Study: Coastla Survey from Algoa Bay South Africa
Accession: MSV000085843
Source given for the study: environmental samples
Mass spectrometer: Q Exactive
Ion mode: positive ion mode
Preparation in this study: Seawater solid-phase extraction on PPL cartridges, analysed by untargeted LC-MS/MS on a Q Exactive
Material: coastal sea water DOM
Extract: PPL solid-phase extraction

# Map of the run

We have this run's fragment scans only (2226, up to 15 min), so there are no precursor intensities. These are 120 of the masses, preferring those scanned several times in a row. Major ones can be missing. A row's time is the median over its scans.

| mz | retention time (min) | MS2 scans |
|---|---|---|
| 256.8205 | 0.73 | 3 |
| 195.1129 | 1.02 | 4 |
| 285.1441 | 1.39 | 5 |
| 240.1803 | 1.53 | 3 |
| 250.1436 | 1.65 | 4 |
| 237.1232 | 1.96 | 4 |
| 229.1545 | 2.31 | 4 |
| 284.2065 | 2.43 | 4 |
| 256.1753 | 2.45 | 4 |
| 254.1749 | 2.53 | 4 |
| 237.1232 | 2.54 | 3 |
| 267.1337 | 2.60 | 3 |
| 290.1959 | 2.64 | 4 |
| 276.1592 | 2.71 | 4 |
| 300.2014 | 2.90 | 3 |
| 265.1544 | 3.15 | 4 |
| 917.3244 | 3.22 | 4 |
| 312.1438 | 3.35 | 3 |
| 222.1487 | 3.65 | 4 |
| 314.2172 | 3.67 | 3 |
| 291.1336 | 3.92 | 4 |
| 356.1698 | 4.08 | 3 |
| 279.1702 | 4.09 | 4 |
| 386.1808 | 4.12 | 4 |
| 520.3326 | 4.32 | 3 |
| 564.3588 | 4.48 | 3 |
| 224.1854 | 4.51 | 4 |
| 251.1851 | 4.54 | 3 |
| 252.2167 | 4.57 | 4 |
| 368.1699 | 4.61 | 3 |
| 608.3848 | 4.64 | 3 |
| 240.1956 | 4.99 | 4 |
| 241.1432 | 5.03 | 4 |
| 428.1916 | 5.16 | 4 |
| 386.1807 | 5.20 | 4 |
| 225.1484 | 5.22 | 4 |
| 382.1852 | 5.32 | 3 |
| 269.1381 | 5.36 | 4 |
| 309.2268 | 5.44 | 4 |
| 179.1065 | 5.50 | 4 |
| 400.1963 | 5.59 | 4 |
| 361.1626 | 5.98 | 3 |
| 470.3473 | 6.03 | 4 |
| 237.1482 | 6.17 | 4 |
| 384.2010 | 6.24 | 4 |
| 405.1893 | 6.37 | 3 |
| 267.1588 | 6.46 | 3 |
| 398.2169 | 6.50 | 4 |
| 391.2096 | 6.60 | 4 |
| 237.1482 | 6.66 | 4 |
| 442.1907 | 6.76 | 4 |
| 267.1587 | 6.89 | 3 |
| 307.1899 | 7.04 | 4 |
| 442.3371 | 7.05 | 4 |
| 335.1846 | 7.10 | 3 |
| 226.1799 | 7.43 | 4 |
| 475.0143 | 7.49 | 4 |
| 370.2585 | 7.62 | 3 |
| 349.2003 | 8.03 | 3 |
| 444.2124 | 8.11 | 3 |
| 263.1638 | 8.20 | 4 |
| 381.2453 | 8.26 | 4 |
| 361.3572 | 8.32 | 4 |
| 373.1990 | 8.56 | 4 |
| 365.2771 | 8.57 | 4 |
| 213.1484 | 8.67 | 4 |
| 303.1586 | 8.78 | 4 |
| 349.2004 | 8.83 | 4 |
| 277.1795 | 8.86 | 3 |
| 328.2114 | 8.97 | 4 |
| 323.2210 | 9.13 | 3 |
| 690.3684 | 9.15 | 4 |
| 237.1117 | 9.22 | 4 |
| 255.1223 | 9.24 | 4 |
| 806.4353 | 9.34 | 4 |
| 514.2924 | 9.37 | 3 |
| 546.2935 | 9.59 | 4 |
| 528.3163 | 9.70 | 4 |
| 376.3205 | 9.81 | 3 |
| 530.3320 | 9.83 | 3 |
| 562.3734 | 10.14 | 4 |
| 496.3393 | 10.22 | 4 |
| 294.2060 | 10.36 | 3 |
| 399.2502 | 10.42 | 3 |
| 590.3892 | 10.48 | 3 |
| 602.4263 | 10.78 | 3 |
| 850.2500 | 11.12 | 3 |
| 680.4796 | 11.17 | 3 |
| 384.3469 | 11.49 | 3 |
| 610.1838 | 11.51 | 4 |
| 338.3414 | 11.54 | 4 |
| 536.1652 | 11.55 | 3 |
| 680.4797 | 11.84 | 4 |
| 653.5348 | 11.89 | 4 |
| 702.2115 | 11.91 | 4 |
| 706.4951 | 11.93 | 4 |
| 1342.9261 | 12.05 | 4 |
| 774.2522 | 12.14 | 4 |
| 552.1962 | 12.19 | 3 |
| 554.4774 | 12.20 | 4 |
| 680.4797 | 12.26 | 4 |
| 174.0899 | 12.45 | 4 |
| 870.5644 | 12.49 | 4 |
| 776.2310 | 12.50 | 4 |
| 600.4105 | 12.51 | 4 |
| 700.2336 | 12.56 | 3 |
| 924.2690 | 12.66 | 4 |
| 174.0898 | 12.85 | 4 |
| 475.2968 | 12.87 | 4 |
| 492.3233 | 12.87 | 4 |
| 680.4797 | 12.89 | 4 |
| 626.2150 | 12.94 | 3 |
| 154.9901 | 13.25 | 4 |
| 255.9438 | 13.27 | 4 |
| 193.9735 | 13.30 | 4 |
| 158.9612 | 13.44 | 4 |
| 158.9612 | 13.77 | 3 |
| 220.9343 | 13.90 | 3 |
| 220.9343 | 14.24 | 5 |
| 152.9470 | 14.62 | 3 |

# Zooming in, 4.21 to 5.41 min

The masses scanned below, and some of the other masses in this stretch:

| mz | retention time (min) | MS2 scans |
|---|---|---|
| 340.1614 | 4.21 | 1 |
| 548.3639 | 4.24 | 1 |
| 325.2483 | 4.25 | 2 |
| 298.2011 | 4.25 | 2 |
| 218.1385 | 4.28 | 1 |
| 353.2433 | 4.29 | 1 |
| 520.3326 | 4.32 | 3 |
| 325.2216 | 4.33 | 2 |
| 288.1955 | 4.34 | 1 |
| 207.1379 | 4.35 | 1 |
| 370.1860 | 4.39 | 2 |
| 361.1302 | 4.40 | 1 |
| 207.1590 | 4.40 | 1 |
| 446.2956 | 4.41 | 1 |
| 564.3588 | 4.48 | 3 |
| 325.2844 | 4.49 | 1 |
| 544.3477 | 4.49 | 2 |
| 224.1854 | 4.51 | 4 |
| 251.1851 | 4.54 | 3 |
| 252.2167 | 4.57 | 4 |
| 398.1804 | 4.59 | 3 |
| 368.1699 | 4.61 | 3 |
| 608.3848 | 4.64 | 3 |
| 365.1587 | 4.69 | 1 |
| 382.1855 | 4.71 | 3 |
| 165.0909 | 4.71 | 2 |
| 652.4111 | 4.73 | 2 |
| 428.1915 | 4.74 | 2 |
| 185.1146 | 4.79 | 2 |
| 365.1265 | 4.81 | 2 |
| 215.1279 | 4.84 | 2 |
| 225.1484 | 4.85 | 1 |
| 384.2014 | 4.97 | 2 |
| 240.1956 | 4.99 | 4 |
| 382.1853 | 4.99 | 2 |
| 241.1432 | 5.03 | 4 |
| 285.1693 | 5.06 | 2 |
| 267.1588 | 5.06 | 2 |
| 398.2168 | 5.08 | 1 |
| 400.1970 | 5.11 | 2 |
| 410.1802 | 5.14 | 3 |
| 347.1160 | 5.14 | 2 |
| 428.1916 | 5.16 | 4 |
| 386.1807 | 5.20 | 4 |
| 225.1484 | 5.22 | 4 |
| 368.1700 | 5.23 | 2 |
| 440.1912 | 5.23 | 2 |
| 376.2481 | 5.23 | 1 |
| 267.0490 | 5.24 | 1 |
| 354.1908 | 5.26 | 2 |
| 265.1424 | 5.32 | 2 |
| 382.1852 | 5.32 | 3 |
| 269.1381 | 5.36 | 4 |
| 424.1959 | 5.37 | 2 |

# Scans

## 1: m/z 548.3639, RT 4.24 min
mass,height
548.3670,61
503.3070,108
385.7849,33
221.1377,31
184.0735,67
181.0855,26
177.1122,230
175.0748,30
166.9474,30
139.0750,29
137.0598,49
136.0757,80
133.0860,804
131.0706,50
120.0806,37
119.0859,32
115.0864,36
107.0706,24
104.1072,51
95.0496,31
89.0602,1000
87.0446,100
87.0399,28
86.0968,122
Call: Ion C24H54NO12+, likely [M+NH4]+ of C24H50O12; structure open. Confidence 0.91. Class: Organooxygen compounds.
Peaks:
- 87.0446 C4H7O2+
- 89.0602 C4H9O2+
- 131.0706 C6H11O3+
- 133.0860 C6H13O3+
- 137.0598 C8H9O2+
- 177.1122 C8H17O4+
- 503.3070 C22H47O12+
- 548.3670 C24H54NO12+ (precursor)
Possible structures for C24H50O12 [M+NH4]+ (probability):
- 0.13 CCOCCOCCOCCOCCOCCOCCOCCOCCOCCOCCOCCO (in silico)
- 0.87 none of these

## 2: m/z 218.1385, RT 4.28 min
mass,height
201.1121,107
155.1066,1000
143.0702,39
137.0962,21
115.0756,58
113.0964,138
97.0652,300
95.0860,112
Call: The ion is C10H20NO4+. Confidence 1.00.
Peaks:
- 95.0860 C7H11+
- 97.0652 C6H9O+
- 113.0964 C7H13O+
- 115.0756 C6H11O2+
- 155.1066 C9H15O2+
- 201.1121 C10H17O4+

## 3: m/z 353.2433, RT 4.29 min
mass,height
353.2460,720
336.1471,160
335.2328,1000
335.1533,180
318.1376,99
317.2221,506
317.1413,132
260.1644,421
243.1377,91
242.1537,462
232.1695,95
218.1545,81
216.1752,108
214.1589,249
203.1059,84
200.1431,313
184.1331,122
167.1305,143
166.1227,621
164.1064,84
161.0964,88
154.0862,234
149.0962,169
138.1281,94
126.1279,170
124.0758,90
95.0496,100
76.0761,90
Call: The ion is C19H33N2O4+. Confidence 0.99.
Peaks:
- 76.0761 C3H10NO+
- 95.0496 C6H7O+
- 124.0758 C7H10NO+
- 126.1279 C8H16N+
- 138.1281 C9H16N+
- 149.0962 C10H13O+
- 154.0862 C8H12NO2+
- 161.0964 C11H13O+
- 164.1064 C10H14NO+
- 166.1227 C10H16NO+
- 184.1331 C10H18NO2+
- 216.1752 C15H22N+
- 218.1545 C14H20NO+
- 232.1695 C15H22NO+
- 242.1537 C16H20NO+
- 243.1377 C16H19O2+
- 260.1644 C16H22NO2+
- 317.2221 C19H29N2O2+
- 335.2328 C19H31N2O3+
- 353.2460 C19H33N2O4+ (precursor)

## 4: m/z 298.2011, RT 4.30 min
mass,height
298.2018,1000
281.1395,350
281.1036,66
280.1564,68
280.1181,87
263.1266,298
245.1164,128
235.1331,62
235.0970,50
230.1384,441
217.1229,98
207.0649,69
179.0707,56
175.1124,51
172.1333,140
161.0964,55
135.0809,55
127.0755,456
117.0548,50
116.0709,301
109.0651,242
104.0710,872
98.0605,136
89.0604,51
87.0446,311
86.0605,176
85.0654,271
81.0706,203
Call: The ion is C16H28NO4+. Confidence 0.99.
Peaks:
- 81.0706 C6H9+
- 85.0654 C5H9O+
- 86.0605 C4H8NO+
- 87.0446 C4H7O2+
- 98.0605 C5H8NO+
- 104.0710 C4H10NO2+
- 109.0651 C7H9O+
- 116.0709 C5H10NO2+
- 117.0548 C5H9O3+
- 127.0755 C7H11O2+
- 135.0809 C9H11O+
- 161.0964 C11H13O+
- 172.1333 C9H18NO2+
- 217.1229 C14H17O2+
- 230.1384 C11H20NO4+
- 235.1331 C14H19O3+
- 298.2018 C16H28NO4+ (precursor)

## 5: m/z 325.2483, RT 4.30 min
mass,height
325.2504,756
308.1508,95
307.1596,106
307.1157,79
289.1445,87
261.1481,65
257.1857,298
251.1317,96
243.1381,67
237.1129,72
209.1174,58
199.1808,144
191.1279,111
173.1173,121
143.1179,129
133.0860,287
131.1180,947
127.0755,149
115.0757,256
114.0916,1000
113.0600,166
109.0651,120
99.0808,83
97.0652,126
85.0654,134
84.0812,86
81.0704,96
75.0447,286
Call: The ion is C18H33N2O3+. Confidence 1.00.
Peaks:
- 75.0447 C3H7O2+
- 81.0704 C6H9+
- 84.0812 C5H10N+
- 85.0654 C5H9O+
- 97.0652 C6H9O+
- 99.0808 C6H11O+
- 109.0651 C7H9O+
- 113.0600 C6H9O2+
- 114.0916 C6H12NO+
- 115.0757 C6H11O2+
- 127.0755 C7H11O2+
- 131.1180 C6H15N2O+
- 143.1179 C7H15N2O+
- 173.1173 C9H17O3+
- 199.1808 C11H23N2O+
- 209.1174 C12H17O3+
- 257.1857 C13H25N2O3+
- 325.2504 C18H33N2O3+ (precursor)

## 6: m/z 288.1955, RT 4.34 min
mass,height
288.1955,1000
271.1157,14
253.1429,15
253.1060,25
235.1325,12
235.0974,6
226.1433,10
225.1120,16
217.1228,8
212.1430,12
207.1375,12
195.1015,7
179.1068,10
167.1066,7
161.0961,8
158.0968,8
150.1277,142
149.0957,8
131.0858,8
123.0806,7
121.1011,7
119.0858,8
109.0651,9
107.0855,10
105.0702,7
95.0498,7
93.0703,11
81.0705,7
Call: The ion is C18H26NO2+. Confidence 0.91.
Peaks:
- 81.0705 C6H9+
- 93.0703 C7H9+
- 95.0498 C6H7O+
- 105.0702 C8H9+
- 107.0855 C8H11+
- 109.0651 C7H9O+
- 119.0858 C9H11+
- 121.1011 C9H13+
- 123.0806 C8H11O+
- 131.0858 C10H11+
- 149.0957 C10H13O+
- 150.1277 C10H16N+
- 158.0968 C11H12N+
- 161.0961 C11H13O+
- 167.1066 C10H15O2+
- 179.1068 C11H15O2+
- 207.1375 C13H19O2+
- 212.1430 C15H18N+
- 217.1228 C14H17O2+
- 288.1955 C18H26NO2+ (precursor)

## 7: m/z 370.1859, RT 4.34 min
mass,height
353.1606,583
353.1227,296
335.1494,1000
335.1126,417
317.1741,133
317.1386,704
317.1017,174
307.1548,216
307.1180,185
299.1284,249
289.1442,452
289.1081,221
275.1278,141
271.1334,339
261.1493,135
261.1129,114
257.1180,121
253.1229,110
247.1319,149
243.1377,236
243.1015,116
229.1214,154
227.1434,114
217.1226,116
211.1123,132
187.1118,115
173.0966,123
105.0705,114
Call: Ion C18H28NO7+, likely [M+NH4]+ of C18H24O7; structure open. Confidence 0.97.
Peaks:
- 105.0705 C8H9+
- 173.0966 C12H13O+
- 187.1118 C13H15O+
- 211.1123 C15H15O+
- 217.1226 C14H17O2+
- 227.1434 C16H19O+
- 243.1015 C15H15O3+
- 243.1377 C16H19O2+
- 253.1229 C17H17O2+
- 257.1180 C16H17O3+
- 261.1129 C15H17O4+
- 261.1493 C16H21O3+
- 271.1334 C17H19O3+
- 275.1278 C16H19O4+
- 289.1081 C16H17O5+
- 289.1442 C17H21O4+
- 299.1284 C18H19O4+
- 307.1180 C16H19O6+
- 307.1548 C17H23O5+
- 317.1386 C18H21O5+
- 335.1494 C18H23O6+
- 353.1606 C18H25O7+

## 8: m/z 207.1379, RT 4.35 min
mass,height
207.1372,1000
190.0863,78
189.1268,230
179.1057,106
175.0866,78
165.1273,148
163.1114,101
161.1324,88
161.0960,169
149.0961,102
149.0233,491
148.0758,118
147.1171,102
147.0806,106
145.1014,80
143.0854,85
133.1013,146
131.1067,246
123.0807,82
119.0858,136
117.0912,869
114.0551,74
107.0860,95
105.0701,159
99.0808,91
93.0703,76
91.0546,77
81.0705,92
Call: The ion is C13H19O2+. Confidence 0.99.
Peaks:
- 81.0705 C6H9+
- 91.0546 C7H7+
- 93.0703 C7H9+
- 99.0808 C6H11O+
- 105.0701 C8H9+
- 107.0860 C8H11+
- 117.0912 C6H13O2+
- 119.0858 C9H11+
- 123.0807 C8H11O+
- 131.1067 C7H15O2+
- 133.1013 C10H13+
- 143.0854 C11H11+
- 145.1014 C11H13+
- 147.0806 C10H11O+
- 147.1171 C11H15+
- 149.0961 C10H13O+
- 161.0960 C11H13O+
- 161.1324 C12H17+
- 163.1114 C11H15O+
- 165.1273 C11H17O+
- 207.1372 C13H19O2+ (precursor)

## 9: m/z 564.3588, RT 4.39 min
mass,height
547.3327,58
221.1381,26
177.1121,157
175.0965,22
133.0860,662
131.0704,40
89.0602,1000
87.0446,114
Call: C24H50O13, seen as [M+NH4]+. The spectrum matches dodecaethylene glycol, C(COCCOCCOCCOCCOCCOCCOCCO)OCCOCCOCCOCCO (MSI level 2).
Peaks:
- 87.0446 C4H7O2+
- 89.0602 C4H9O2+ (*CCOCCO)
- 131.0704 C6H11O3+
- 133.0860 C6H13O3+ (*CCOCCOCCO)
- 175.0965 C8H15O4+
- 177.1121 C8H17O4+ (*CCOCCOCCOCCO)
- 221.1381 C10H21O5+ (*CCOCCOCCOCCOCCO)
- 547.3327 C24H51O13+

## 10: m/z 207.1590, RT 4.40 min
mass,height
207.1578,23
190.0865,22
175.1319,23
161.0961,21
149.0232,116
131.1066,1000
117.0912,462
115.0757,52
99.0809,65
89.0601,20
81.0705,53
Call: The ion is C10H23O4+. Confidence 1.00.
Peaks:
- 81.0705 C6H9+
- 99.0809 C6H11O+
- 117.0912 C6H13O2+
- 131.1066 C7H15O2+
- 207.1578 C10H23O4+ (precursor)

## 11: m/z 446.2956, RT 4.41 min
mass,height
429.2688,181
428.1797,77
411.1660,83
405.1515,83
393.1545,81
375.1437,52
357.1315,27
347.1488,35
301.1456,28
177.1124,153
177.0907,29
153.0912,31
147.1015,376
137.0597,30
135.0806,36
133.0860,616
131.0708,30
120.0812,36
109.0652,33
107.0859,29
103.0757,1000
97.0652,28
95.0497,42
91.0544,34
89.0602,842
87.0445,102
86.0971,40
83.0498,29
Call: Ion C19H44NO10+, likely [M+NH4]+ of C19H40O10; structure open. Confidence 0.95. Class: Organooxygen compounds.
Peaks:
- 87.0445 C4H7O2+
- 89.0602 C4H9O2+
- 95.0497 C6H7O+
- 103.0757 C5H11O2+
- 133.0860 C6H13O3+
- 147.1015 C7H15O3+
- 177.1124 C8H17O4+
Possible structures for C19H40O10 [M+NH4]+ (probability):
- 0.50 nonaethylene glycol monomethyl ether, COCCOCCOCCOCCOCCOCCOCCOCCOCCO
- 0.50 none of these

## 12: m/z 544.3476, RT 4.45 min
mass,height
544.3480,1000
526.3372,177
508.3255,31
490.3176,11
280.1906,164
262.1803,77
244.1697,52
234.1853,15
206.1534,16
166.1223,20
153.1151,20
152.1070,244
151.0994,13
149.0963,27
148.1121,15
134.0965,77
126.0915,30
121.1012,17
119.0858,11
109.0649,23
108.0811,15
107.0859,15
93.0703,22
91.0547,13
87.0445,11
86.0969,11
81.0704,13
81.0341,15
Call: Formula C28H49NO9 ([M+H]+), rings plus double bonds: 5. No structure assigned.
Peaks:
- 81.0341 C5H5O+
- 81.0704 C6H9+
- 86.0969 C5H12N+
- 87.0445 C4H7O2+
- 91.0547 C7H7+
- 93.0703 C7H9+
- 107.0859 C8H11+
- 108.0811 C7H10N+
- 109.0649 C7H9O+
- 119.0858 C9H11+
- 121.1012 C9H13+
- 126.0915 C7H12NO+
- 134.0965 C9H12N+
- 148.1121 C10H14N+
- 149.0963 C10H13O+
- 152.1070 C9H14NO+
- 166.1223 C10H16NO+
- 234.1853 C15H24NO+
- 244.1697 C16H22NO+
- 262.1803 C16H24NO2+
- 280.1906 C16H26NO3+
- 490.3176 C28H44NO6+
- 526.3372 C28H48NO8+
- 544.3480 C28H50NO9+ (precursor)

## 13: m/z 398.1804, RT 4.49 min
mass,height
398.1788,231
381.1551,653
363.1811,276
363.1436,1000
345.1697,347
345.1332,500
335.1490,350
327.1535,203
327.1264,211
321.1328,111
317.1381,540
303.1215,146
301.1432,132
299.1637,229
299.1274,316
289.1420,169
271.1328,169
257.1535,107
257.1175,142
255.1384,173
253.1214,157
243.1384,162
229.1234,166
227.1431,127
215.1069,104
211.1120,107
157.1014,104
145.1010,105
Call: Ion C19H28NO8+, likely [M+NH4]+ of C19H24O8; structure open. Confidence 0.98.
Peaks:
- 145.1010 C11H13+
- 157.1014 C12H13+
- 211.1120 C15H15O+
- 215.1069 C14H15O2+
- 227.1431 C16H19O+
- 229.1234 C15H17O2+
- 243.1384 C16H19O2+
- 255.1384 C17H19O2+
- 257.1175 C16H17O3+
- 257.1535 C17H21O2+
- 271.1328 C17H19O3+
- 301.1432 C18H21O4+
- 317.1381 C18H21O5+
- 335.1490 C18H23O6+
- 345.1332 C19H21O6+
- 363.1436 C19H23O7+
- 381.1551 C19H25O8+
- 398.1788 C19H28NO8+ (precursor)

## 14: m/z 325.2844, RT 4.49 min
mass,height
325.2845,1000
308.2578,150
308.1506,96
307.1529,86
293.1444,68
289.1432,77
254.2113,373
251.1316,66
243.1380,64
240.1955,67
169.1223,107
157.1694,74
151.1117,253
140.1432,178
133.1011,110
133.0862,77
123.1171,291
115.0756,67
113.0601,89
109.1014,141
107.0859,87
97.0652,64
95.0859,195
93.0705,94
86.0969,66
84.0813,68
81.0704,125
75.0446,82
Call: The ion is C19H37N2O2+. Confidence 0.94.
Peaks:
- 75.0446 C3H7O2+
- 81.0704 C6H9+
- 84.0813 C5H10N+
- 86.0969 C5H12N+
- 93.0705 C7H9+
- 95.0859 C7H11+
- 97.0652 C6H9O+
- 107.0859 C8H11+
- 109.1014 C8H13+
- 113.0601 C6H9O2+
- 115.0756 C6H11O2+
- 123.1171 C9H15+
- 133.1011 C10H13+
- 140.1432 C9H18N+
- 151.1117 C10H15O+
- 157.1694 C9H21N2+
- 169.1223 C10H17O2+
- 240.1955 C14H26NO2+
- 254.2113 C15H28NO2+
- 325.2845 C19H37N2O2+ (precursor)

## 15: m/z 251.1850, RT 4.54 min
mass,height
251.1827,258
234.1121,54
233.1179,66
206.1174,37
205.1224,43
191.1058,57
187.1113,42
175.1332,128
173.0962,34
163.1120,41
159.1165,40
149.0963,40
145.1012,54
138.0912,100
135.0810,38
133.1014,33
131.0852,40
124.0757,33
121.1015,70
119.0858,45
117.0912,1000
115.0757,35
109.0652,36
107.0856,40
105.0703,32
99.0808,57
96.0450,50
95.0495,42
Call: Ion C12H27O5+, likely [M+H]+ of C12H26O5; structure open. Confidence 0.98.
Peaks:
- 95.0495 C6H7O+
- 99.0808 C6H11O+
- 117.0912 C6H13O2+
- 119.0858 C9H11+
- 121.1015 C9H13+
- 149.0963 C10H13O+
- 163.1120 C11H15O+
- 175.1332 C9H19O3+

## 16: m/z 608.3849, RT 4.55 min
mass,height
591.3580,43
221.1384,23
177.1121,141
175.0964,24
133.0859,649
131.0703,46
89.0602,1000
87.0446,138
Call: Tentative: HO-PEG13-OH (C26H54O14, [M+NH4]+), OCCOCCOCCOCCOCCOCCOCCOCCOCCOCCOCCOCCOCCO, or a close isomer.
Peaks:
- 87.0446 C4H7O2+
- 89.0602 C4H9O2+
- 133.0859 C6H13O3+
- 177.1121 C8H17O4+
- 221.1384 C10H21O5+

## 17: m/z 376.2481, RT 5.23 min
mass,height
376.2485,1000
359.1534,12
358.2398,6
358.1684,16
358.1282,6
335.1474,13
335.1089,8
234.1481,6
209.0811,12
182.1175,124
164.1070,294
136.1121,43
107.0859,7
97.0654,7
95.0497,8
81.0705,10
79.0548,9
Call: The ion is C22H34NO4+. Confidence 0.99.
Peaks:
- 136.1121 C9H14N+
- 164.1070 C10H14NO+
- 182.1175 C10H16NO2+
- 376.2485 C22H34NO4+ (precursor)

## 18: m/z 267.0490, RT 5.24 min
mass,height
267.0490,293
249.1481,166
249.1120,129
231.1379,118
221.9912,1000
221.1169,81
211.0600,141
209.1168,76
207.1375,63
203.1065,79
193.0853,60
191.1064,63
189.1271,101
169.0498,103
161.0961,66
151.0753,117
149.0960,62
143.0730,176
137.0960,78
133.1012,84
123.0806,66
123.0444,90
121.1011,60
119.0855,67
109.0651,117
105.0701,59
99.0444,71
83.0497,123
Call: Ion C12H16BrN2+, likely [M+H]+ of C12H15BrN2; structure open. Confidence 0.93.
Peaks:
- 105.0701 C8H9+
- 119.0855 C9H11+
- 121.1011 C9H13+
- 133.1012 C10H13+
- 143.0730 C10H9N+•
- 221.9912 C10H9BrN+
- 267.0490 C12H16BrN2+ (precursor)

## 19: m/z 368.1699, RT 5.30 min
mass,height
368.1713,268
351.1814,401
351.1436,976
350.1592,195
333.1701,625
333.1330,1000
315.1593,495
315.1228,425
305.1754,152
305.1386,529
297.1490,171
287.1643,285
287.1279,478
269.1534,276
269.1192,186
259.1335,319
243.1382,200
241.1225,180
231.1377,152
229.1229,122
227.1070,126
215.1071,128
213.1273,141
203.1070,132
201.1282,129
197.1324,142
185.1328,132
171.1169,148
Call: Ion C18H26NO7+, likely [M+NH4]+ of C18H22O7; structure open. Confidence 0.97.
Peaks:
- 171.1169 C13H15+
- 185.1328 C14H17+
- 197.1324 C15H17+
- 201.1282 C14H17O+
- 203.1070 C13H15O2+
- 213.1273 C15H17O+
- 215.1071 C14H15O2+
- 227.1070 C15H15O2+
- 229.1229 C15H17O2+
- 231.1377 C15H19O2+
- 241.1225 C16H17O2+
- 243.1382 C16H19O2+
- 259.1335 C16H19O3+
- 287.1279 C17H19O4+
- 305.1386 C17H21O5+
- 315.1228 C18H19O5+
- 333.1330 C18H21O6+
- 351.1436 C18H23O7+
- 368.1713 C18H26NO7+ (precursor)

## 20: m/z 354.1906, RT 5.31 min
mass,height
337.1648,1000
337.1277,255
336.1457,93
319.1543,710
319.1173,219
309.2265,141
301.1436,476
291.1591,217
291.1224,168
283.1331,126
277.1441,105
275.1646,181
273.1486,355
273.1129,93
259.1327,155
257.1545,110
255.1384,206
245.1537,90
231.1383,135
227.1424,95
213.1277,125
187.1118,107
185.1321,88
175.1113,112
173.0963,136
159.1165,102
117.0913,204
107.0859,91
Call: Ion C18H28NO6+, likely [M+NH4]+ of C18H24O6; structure open. Confidence 0.97.
Peaks:
- 107.0859 C8H11+
- 117.0913 C6H13O2+
- 159.1165 C12H15+
- 173.0963 C12H13O+
- 175.1113 C12H15O+
- 185.1321 C14H17+
- 187.1118 C13H15O+
- 213.1277 C15H17O+
- 231.1383 C15H19O2+
- 245.1537 C16H21O2+
- 255.1384 C17H19O2+
- 257.1545 C17H21O2+
- 259.1327 C16H19O3+
- 273.1129 C16H17O4+
- 273.1486 C17H21O3+
- 275.1646 C17H23O3+
- 277.1441 C16H21O4+
- 283.1331 C18H19O3+
- 291.1224 C16H19O5+
- 291.1591 C17H23O4+
- 301.1436 C18H21O4+
- 319.1543 C18H23O5+
- 337.1648 C18H25O6+

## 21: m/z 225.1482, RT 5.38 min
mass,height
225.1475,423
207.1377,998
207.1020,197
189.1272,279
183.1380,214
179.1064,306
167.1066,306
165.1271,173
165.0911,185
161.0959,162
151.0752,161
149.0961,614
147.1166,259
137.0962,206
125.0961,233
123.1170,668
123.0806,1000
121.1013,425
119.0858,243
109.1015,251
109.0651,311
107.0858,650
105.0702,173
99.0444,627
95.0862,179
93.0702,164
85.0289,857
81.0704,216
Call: Ion C13H21O3+, likely [M+H]+ of C13H20O3; structure open. Confidence 0.83.
Peaks:
- 81.0704 C6H9+
- 85.0289 C4H5O2+
- 93.0702 C7H9+
- 95.0862 C7H11+
- 99.0444 C5H7O2+
- 105.0702 C8H9+
- 107.0858 C8H11+
- 109.0651 C7H9O+
- 109.1015 C8H13+
- 119.0858 C9H11+
- 121.1013 C9H13+
- 123.0806 C8H11O+
- 123.1170 C9H15+
- 125.0961 C8H13O+
- 137.0962 C9H13O+
- 147.1166 C11H15+
- 149.0961 C10H13O+
- 151.0752 C9H11O2+
- 161.0959 C11H13O+
- 165.0911 C10H13O2+
- 165.1271 C11H17O+
- 167.1066 C10H15O2+
- 179.1064 C11H15O2+
- 183.1380 C11H19O2+
- 189.1272 C13H17O+
- 207.1377 C13H19O2+
- 225.1475 C13H21O3+ (precursor)

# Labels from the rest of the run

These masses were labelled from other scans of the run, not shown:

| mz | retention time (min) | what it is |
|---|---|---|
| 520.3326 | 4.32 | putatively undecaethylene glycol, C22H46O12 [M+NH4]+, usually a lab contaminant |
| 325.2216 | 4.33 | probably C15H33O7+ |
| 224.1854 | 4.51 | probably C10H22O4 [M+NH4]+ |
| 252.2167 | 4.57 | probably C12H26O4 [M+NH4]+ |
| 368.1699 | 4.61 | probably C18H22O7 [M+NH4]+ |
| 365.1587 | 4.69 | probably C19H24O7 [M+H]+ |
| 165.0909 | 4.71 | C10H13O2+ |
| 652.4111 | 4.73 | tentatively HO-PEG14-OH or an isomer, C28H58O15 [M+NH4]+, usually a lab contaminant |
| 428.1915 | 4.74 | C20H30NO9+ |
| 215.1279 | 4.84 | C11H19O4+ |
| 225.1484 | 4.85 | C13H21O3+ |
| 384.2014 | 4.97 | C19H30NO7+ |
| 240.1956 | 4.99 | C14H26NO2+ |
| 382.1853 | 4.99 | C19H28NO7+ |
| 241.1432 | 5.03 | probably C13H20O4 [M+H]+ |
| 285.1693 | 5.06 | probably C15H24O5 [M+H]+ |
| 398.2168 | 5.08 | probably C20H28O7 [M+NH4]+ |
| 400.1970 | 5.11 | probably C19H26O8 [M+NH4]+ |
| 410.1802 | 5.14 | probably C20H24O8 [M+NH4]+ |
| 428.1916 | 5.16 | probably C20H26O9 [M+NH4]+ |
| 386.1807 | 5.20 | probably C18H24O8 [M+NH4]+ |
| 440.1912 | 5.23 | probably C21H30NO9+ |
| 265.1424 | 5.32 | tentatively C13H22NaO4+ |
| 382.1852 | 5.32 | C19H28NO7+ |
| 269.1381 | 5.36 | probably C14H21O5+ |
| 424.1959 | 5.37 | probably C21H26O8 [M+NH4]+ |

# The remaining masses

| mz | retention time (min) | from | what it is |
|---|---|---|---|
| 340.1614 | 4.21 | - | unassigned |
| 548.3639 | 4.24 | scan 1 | probably C24H50O12 [M+NH4]+, in a PEG-type series, so probably a contaminant |
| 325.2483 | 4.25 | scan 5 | C18H33N2O3+ |
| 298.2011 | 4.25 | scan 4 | C16H28NO4+ |
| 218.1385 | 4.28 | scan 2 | C10H20NO4+ |
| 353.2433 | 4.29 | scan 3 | C19H33N2O4+ |
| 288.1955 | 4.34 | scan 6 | C18H26NO2+ |
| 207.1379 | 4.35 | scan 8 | C13H19O2+ |
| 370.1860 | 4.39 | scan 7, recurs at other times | probably C18H24O7 [M+NH4]+ (perhaps background, or a peak's tail) |
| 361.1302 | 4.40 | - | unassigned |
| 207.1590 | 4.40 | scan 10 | C10H23O4+ |
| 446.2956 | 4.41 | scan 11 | probably C19H40O10 [M+NH4]+, in a PEG-type series, so probably a contaminant |
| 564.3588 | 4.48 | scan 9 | putatively dodecaethylene glycol, C24H50O13 [M+NH4]+, usually a lab contaminant |
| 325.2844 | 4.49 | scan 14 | C19H37N2O2+ |
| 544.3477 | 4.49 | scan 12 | probably C28H49NO9 [M+H]+ |
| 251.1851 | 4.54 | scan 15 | probably C12H26O5 [M+H]+ |
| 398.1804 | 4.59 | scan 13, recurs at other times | probably C19H24O8 [M+NH4]+ (perhaps background, or a peak's tail) |
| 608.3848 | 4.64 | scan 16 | tentatively HO-PEG13-OH or an isomer, C26H54O14 [M+NH4]+, usually a lab contaminant |
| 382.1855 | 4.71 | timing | probably [M+NH4]+ of the molecule that gives 365.1587 (C19H24O7) |
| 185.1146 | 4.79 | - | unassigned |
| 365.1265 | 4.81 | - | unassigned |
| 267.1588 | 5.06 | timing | probably [M+H-H2O]+ of the molecule that gives 285.1693 (C15H24O5) |
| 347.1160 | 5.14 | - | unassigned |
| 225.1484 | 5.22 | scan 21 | probably C13H20O3 [M+H]+ |
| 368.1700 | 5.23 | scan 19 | probably C18H22O7 [M+NH4]+ |
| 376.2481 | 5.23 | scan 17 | C22H34NO4+ |
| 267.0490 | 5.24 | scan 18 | probably C12H15BrN2 [M+H]+ |
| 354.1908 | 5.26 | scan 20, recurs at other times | probably C18H24O6 [M+NH4]+ (perhaps background, or a peak's tail) |

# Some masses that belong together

- At 4.69 min, 2 masses probably come from one molecule, C19H24O7: 365.1587 [M+H]+ and 382.1855 [M+NH4]+.
- At 5.06 min, 2 masses probably come from one molecule, C15H24O5: 285.1693 [M+H]+ and 267.1588 [M+H-H2O]+.